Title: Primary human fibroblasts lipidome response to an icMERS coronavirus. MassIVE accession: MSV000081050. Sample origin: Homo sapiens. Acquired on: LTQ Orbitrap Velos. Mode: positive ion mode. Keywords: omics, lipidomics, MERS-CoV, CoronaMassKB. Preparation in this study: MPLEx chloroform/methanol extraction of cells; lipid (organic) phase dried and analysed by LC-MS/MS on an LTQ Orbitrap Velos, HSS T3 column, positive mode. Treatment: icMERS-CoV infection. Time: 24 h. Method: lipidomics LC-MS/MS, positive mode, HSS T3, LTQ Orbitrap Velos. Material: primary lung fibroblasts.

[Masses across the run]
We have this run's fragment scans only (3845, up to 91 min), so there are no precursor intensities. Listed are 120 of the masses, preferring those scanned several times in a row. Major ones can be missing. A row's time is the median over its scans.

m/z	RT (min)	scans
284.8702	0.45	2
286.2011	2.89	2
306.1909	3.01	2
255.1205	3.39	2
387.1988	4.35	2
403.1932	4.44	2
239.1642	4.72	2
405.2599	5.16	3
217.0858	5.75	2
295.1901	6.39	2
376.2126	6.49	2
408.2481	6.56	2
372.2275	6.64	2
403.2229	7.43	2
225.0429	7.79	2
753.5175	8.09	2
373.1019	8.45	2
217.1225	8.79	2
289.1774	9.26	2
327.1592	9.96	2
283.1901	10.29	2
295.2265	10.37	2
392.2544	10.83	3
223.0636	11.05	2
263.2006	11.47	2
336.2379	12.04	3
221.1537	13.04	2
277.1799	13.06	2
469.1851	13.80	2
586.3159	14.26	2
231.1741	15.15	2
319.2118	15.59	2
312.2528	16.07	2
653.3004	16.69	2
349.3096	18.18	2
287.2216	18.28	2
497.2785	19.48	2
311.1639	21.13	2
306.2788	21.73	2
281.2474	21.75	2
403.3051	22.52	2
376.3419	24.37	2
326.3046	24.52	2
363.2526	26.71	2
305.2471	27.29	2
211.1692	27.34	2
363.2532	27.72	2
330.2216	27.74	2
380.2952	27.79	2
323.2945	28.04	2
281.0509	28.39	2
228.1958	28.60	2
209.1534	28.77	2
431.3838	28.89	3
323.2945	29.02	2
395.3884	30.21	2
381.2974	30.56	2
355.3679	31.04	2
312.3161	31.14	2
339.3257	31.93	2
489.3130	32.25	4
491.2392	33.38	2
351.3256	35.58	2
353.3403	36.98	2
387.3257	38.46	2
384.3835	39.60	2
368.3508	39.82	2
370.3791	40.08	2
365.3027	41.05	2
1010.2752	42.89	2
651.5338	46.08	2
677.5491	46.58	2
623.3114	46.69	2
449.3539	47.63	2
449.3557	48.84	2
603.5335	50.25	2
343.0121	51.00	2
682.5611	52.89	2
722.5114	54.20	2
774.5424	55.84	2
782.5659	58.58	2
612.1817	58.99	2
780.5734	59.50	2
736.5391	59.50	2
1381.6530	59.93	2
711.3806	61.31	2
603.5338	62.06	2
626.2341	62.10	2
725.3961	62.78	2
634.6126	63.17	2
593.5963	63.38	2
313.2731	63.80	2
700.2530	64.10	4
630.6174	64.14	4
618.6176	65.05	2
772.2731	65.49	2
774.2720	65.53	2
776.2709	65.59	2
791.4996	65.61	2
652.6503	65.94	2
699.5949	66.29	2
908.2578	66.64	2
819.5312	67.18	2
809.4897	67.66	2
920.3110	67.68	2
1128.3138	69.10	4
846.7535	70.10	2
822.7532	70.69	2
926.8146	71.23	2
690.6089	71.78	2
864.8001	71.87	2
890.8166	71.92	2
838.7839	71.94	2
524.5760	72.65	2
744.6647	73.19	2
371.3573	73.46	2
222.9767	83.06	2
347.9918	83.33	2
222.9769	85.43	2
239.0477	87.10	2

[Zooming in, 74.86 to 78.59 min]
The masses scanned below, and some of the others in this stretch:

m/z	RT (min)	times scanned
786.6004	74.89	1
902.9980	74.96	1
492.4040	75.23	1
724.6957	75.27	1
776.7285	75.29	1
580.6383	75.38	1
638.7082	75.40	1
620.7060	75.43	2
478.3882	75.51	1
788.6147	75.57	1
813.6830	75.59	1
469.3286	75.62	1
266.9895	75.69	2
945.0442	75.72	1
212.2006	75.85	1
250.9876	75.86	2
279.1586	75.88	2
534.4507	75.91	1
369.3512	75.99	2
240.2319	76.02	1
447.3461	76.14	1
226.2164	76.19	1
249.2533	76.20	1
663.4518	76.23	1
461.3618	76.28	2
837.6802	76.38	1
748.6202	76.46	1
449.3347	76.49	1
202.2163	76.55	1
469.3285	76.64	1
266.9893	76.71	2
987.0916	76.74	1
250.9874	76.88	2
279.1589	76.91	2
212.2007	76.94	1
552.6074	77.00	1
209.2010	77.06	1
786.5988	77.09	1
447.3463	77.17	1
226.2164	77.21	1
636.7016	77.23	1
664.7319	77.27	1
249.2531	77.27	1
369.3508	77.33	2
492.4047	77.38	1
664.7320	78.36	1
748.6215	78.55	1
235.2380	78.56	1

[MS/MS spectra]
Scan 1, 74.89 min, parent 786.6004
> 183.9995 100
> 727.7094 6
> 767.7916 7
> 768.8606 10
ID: Tentative composition C44H85NO8P+. Likely class: Glycerophospholipids.
Fragment ions: m/z 183.9995 C3H7NO6P+

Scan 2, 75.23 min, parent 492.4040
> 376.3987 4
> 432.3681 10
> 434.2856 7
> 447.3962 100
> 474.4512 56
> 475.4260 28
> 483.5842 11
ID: Tentative composition C30H54NO4+. A better scan would help confirm this. Some main peaks are unassigned, so the spectrum may be mixed.

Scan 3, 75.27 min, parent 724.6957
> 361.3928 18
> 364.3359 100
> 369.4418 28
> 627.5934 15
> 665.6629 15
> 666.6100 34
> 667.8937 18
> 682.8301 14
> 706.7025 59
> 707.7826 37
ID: Tentative composition C49H90NO2+. A better scan would help confirm this. Some main peaks are unassigned, so the spectrum may be mixed.

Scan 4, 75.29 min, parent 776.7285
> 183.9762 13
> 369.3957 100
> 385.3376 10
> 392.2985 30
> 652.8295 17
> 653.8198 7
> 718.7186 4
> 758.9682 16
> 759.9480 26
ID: Tentative composition C53H94NO2+. A better scan would help confirm this.

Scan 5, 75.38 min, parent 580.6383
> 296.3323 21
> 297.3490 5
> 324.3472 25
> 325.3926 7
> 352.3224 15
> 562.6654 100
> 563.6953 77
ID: Tentative composition C39H82NO+.

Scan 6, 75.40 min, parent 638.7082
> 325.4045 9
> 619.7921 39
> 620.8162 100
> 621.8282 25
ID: Likely inorganic or metal-containing ion.

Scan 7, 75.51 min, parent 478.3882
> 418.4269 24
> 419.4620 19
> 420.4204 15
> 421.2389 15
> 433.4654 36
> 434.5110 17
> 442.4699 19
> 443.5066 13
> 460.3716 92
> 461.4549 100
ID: Tentative composition C29H52NO4+. Some main peaks are unassigned, so the spectrum may be mixed.

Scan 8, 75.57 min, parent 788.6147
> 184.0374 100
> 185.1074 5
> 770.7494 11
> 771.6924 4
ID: A weak lead: PC 36:1, C44H86NO8P, [M+H]+. A better scan would help confirm this.
Fragment ions: m/z 184.0374 C4H11NO5P+

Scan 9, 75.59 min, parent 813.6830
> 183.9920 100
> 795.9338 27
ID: Ion C47H94N2O6P+, likely [M+H]+ of C47H93N2O6P; structure open. A better scan would help confirm this.
Fragment ions: m/z 183.9920 C7H5O4P+•

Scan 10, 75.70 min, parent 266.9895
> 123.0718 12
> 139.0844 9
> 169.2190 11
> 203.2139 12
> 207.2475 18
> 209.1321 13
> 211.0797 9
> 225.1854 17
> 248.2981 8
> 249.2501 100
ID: Likely inorganic or metal-containing ion. A better scan would help confirm this.

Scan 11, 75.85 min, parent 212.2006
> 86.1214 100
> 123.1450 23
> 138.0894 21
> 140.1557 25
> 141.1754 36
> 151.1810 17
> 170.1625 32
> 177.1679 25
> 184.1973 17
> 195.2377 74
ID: Tentative composition C13H26NO+. Some main peaks are unassigned, so the spectrum may be mixed.

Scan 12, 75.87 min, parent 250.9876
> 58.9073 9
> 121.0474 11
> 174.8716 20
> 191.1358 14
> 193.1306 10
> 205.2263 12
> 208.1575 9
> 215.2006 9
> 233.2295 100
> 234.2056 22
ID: Likely inorganic or metal-containing ion. A better scan would help confirm this.

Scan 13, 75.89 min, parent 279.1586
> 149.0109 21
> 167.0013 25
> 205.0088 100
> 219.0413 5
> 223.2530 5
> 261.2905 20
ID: Ion formula C16H23O4+; adduct and structure open. A better scan would help confirm this. Some main peaks are unassigned, so the spectrum may be mixed.

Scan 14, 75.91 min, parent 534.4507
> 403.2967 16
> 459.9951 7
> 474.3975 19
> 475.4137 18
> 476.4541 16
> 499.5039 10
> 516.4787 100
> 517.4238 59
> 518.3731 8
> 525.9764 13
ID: Tentative composition C33H60NO4+.

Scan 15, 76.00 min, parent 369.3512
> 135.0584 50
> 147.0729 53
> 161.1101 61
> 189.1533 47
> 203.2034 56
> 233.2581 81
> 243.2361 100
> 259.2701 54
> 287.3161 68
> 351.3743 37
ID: Ion formula C27H45+; adduct and structure open. A better scan would help confirm this. Some main peaks are unassigned, so the spectrum may be mixed.

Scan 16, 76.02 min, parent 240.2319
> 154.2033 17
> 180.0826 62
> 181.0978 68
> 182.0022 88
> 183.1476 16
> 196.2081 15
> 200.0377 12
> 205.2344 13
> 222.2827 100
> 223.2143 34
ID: Tentative composition C15H30NO+. A better scan would help confirm this. Some main peaks are unassigned, so the spectrum may be mixed.

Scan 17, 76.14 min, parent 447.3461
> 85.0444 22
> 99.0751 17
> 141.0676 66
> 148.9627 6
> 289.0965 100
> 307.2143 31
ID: Tentative composition C28H47O4+. A better scan would help confirm this. Some main peaks are unassigned, so the spectrum may be mixed.

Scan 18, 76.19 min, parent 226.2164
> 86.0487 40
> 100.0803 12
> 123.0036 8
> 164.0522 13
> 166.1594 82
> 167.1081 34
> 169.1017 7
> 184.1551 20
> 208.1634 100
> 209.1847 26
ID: Tentative composition C14H28NO+. Some main peaks are unassigned, so the spectrum may be mixed.

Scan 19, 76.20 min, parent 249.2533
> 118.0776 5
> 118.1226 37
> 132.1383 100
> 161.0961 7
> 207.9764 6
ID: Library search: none. No formula scored well. Fragments with one fitting formula: 132.1383 C7H18NO+, 118.1226 C6H16NO+.

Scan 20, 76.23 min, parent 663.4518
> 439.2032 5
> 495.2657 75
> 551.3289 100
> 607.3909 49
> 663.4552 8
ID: [M+H]+ of C42H63O4P, probably Tris(2,4-di-tert-butylphenyl)phosphate, CC(C)(C)c1ccc(OP(=O)(Oc2ccc(C(C)(C)C)cc2C(C)(C)C)Oc2ccc(C(C)(C)C)cc2C(C)(C)C)c(C(C)(C)C)c1. Likely class: Organic phosphoric acids and derivatives.
Structure candidates for C42H63O4P [M+H]+, most likely first: Tris(2,4-di-tert-butylphenyl)phosphate, CC(C)(C)c1ccc(OP(=O)(Oc2ccc(C(C)(C)C)cc2C(C)(C)C)Oc2ccc(C(C)(C)C)cc2C(C)(C)C)c(C(C)(C)C)c1, p=80%; tris(3,5-ditert-butylphenyl) phosphate, CC(C)(C)c1cc(OP(=O)(Oc2cc(C(C)(C)C)cc(C(C)(C)C)c2)Oc2cc(C(C)(C)C)cc(C(C)(C)C)c2)cc(C(C)(C)C)c1, p=4%; not listed, p=16%
Fragment ions: m/z 663.4552 C42H64O4P+ precursor; m/z 607.3909 C38H56O4P+ (loss of C4H8); m/z 551.3289 C34H48O4P+; m/z 495.2657 C30H40O4P+; m/z 439.2032 C26H32O4P+

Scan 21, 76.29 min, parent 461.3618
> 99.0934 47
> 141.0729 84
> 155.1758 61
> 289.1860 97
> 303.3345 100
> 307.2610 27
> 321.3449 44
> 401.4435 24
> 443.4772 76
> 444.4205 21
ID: Tentative composition C29H49O4+. A better scan would help confirm this. Some main peaks are unassigned, so the spectrum may be mixed.

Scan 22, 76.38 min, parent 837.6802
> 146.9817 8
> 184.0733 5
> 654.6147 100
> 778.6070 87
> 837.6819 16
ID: Probably SM 42:1;O2, C47H95N2O6P, as [M+Na]+.
Fragment ions: m/z 837.6819 C47H95N2NaO6P+ precursor; m/z 778.6070 C44H86NNaO6P+ (loss of C3H9N); m/z 654.6147 C42H81NNaO2+; m/z 146.9817 C2H5NaO4P+

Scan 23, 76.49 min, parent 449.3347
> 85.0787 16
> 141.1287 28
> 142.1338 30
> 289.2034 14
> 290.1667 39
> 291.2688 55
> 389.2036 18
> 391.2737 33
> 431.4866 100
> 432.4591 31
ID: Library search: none. No formula scored well. Fragments with one fitting formula: 142.1338 C7H16N3+.

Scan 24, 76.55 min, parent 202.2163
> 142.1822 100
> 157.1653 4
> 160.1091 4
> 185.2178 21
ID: Tentative composition C12H28NO+. Some main peaks are unassigned, so the spectrum may be mixed.

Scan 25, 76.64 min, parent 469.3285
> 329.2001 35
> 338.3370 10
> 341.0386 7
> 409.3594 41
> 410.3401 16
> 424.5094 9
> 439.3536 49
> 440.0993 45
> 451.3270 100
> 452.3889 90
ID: Tentative composition C28H46NaO4+. A better scan would help confirm this. Some main peaks are unassigned, so the spectrum may be mixed.

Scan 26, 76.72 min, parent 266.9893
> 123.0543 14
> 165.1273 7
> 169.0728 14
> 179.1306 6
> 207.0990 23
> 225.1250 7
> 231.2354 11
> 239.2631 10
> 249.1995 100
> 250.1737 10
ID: Likely inorganic or metal-containing ion. A better scan would help confirm this.

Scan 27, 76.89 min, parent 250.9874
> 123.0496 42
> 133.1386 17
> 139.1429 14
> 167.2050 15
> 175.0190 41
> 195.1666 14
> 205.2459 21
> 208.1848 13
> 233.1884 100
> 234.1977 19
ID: Likely inorganic or metal-containing ion. A better scan would help confirm this.

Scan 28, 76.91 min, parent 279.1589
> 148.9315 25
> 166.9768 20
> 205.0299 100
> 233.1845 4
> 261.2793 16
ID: Ion formula C16H23O4+; adduct and structure open. A better scan would help confirm this. Some main peaks are unassigned, so the spectrum may be mixed.

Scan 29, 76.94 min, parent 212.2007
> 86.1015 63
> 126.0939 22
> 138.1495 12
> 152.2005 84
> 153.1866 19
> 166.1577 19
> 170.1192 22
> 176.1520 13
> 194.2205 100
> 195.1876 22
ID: Tentative composition C13H26NO+. Some main peaks are unassigned, so the spectrum may be mixed.

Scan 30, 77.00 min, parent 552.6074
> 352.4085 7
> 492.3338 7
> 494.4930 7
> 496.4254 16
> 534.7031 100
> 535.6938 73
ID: Likely inorganic or metal-containing ion.

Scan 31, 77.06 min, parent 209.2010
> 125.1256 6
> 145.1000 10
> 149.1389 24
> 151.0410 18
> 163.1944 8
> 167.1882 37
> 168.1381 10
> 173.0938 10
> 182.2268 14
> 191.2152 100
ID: Ion formula C13H25N2+; adduct and structure open. A better scan would help confirm this. Some main peaks are unassigned, so the spectrum may be mixed.

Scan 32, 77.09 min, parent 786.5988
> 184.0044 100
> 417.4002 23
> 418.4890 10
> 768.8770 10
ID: Tentative composition C44H85NO8P+.

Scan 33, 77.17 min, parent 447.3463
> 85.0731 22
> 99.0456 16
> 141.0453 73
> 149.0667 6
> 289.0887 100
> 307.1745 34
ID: Tentative composition C28H47O4+. This ion alone may not settle the call. Some main peaks are unassigned, so the spectrum may be mixed.

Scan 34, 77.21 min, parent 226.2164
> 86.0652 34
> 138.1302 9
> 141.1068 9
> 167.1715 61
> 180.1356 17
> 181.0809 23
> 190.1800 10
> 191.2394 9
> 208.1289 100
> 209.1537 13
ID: Ion formula C14H28NO+; adduct and structure open. A better scan would help confirm this. Some main peaks are unassigned, so the spectrum may be mixed.

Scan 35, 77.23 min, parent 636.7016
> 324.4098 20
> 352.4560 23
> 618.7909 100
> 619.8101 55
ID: Tentative composition C43H90NO+. A better scan would help confirm this.

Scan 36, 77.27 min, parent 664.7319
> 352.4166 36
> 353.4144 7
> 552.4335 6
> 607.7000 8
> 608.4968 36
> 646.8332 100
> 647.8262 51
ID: Likely inorganic or metal-containing ion.

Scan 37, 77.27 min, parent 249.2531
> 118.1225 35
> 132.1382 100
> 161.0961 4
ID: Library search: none. No formula scored well. Fragments with one fitting formula: 132.1382 C7H18NO+, 118.1225 C6H16NO+.

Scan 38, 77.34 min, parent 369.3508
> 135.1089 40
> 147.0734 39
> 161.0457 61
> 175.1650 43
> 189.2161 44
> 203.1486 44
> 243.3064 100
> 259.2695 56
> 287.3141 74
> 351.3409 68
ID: Ion formula C27H45+; adduct and structure open. A better scan would help confirm this. Some main peaks are unassigned, so the spectrum may be mixed.

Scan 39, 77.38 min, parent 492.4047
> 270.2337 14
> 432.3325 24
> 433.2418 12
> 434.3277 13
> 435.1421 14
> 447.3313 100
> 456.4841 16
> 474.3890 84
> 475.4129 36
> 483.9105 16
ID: Tentative composition C30H54NO4+.

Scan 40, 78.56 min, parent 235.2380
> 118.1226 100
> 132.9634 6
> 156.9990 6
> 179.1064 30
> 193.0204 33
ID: Tentative composition C12H31N2O2+. This spectrum alone may not be enough to confirm it.
Fragment ions: m/z 118.1226 C6H16NO+

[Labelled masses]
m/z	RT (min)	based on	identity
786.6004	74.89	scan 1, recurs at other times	tentatively C44H85NO8P+ (perhaps background, or a peak's tail)
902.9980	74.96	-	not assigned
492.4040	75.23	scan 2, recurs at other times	tentatively C30H54NO4+ (the spectrum may be mixed) (perhaps background, or a peak's tail)
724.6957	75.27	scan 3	tentatively C49H90NO2+ (the spectrum may be mixed)
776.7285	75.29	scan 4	tentatively C53H94NO2+
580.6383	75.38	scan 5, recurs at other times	tentatively C39H82NO+ (perhaps background, or a peak's tail)
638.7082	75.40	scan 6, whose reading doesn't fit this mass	not assigned
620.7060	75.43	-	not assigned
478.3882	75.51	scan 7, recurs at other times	tentatively C29H52NO4+ (the spectrum may be mixed) (perhaps background, or a peak's tail)
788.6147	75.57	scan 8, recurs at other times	tentatively PC 36:1, C44H86NO8P [M+H]+ (perhaps background, or a peak's tail)
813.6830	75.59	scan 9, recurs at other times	probably C47H93N2O6P [M+H]+ (perhaps background, or a peak's tail)
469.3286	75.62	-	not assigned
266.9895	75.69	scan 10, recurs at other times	probably an inorganic or metal-containing ion (perhaps background, or a peak's tail)
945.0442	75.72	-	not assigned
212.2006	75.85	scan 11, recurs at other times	tentatively C13H26NO+ (the spectrum may be mixed) (perhaps background, or a peak's tail)
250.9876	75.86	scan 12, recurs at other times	probably an inorganic or metal-containing ion (perhaps background, or a peak's tail)
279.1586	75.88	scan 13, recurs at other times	probably C16H23O4+ (the spectrum may be mixed) (perhaps background, or a peak's tail)
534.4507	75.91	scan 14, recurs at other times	tentatively C33H60NO4+ (perhaps background, or a peak's tail)
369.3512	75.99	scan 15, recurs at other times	probably C27H45+ (the spectrum may be mixed) (perhaps background, or a peak's tail)
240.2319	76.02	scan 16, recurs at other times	tentatively C15H30NO+ (the spectrum may be mixed) (perhaps background, or a peak's tail)
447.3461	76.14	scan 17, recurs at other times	tentatively C28H47O4+ (the spectrum may be mixed) (perhaps background, or a peak's tail)
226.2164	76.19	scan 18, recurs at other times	tentatively C14H28NO+ (the spectrum may be mixed) (perhaps background, or a peak's tail)
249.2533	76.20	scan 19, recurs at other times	not assigned (perhaps background, or a peak's tail)
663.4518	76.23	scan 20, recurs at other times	likely Tris(2,4-di-tert-butylphenyl)phosphate, C42H63O4P [M+H]+, usually a lab contaminant (perhaps background, or a peak's tail)
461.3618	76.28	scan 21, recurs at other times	tentatively C29H49O4+ (the spectrum may be mixed) (perhaps background, or a peak's tail)
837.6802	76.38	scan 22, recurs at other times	likely SM 42:1;O2, C47H95N2O6P [M+Na]+ (perhaps background, or a peak's tail)
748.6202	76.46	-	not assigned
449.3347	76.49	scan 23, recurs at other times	not assigned (perhaps background, or a peak's tail)
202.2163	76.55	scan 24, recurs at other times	tentatively C12H28NO+ (the spectrum may be mixed) (perhaps background, or a peak's tail)
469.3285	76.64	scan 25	tentatively C28H46NaO4+ (the spectrum may be mixed)
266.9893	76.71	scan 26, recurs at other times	probably an inorganic or metal-containing ion (perhaps background, or a peak's tail)
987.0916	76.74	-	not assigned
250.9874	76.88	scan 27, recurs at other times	probably an inorganic or metal-containing ion (perhaps background, or a peak's tail)
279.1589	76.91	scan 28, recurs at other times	probably C16H23O4+ (the spectrum may be mixed) (perhaps background, or a peak's tail)
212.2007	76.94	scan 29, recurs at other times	tentatively C13H26NO+ (the spectrum may be mixed) (perhaps background, or a peak's tail)
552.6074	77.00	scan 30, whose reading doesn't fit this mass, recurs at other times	not assigned (perhaps background, or a peak's tail)
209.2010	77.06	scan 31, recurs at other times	probably C13H25N2+ (the spectrum may be mixed) (perhaps background, or a peak's tail)
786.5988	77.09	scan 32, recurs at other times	tentatively C44H85NO8P+ (perhaps background, or a peak's tail)
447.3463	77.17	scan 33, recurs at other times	tentatively C28H47O4+ (the spectrum may be mixed) (perhaps background, or a peak's tail)
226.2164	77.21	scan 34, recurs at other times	probably C14H28NO+ (the spectrum may be mixed) (perhaps background, or a peak's tail)
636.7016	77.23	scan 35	tentatively C43H90NO+
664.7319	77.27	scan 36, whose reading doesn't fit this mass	not assigned
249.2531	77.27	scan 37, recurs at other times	not assigned (perhaps background, or a peak's tail)
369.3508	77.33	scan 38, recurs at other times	probably C27H45+ (the spectrum may be mixed) (perhaps background, or a peak's tail)
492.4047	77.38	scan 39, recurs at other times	tentatively C30H54NO4+ (perhaps background, or a peak's tail)
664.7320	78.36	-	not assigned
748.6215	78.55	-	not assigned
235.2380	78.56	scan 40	tentatively C12H31N2O2+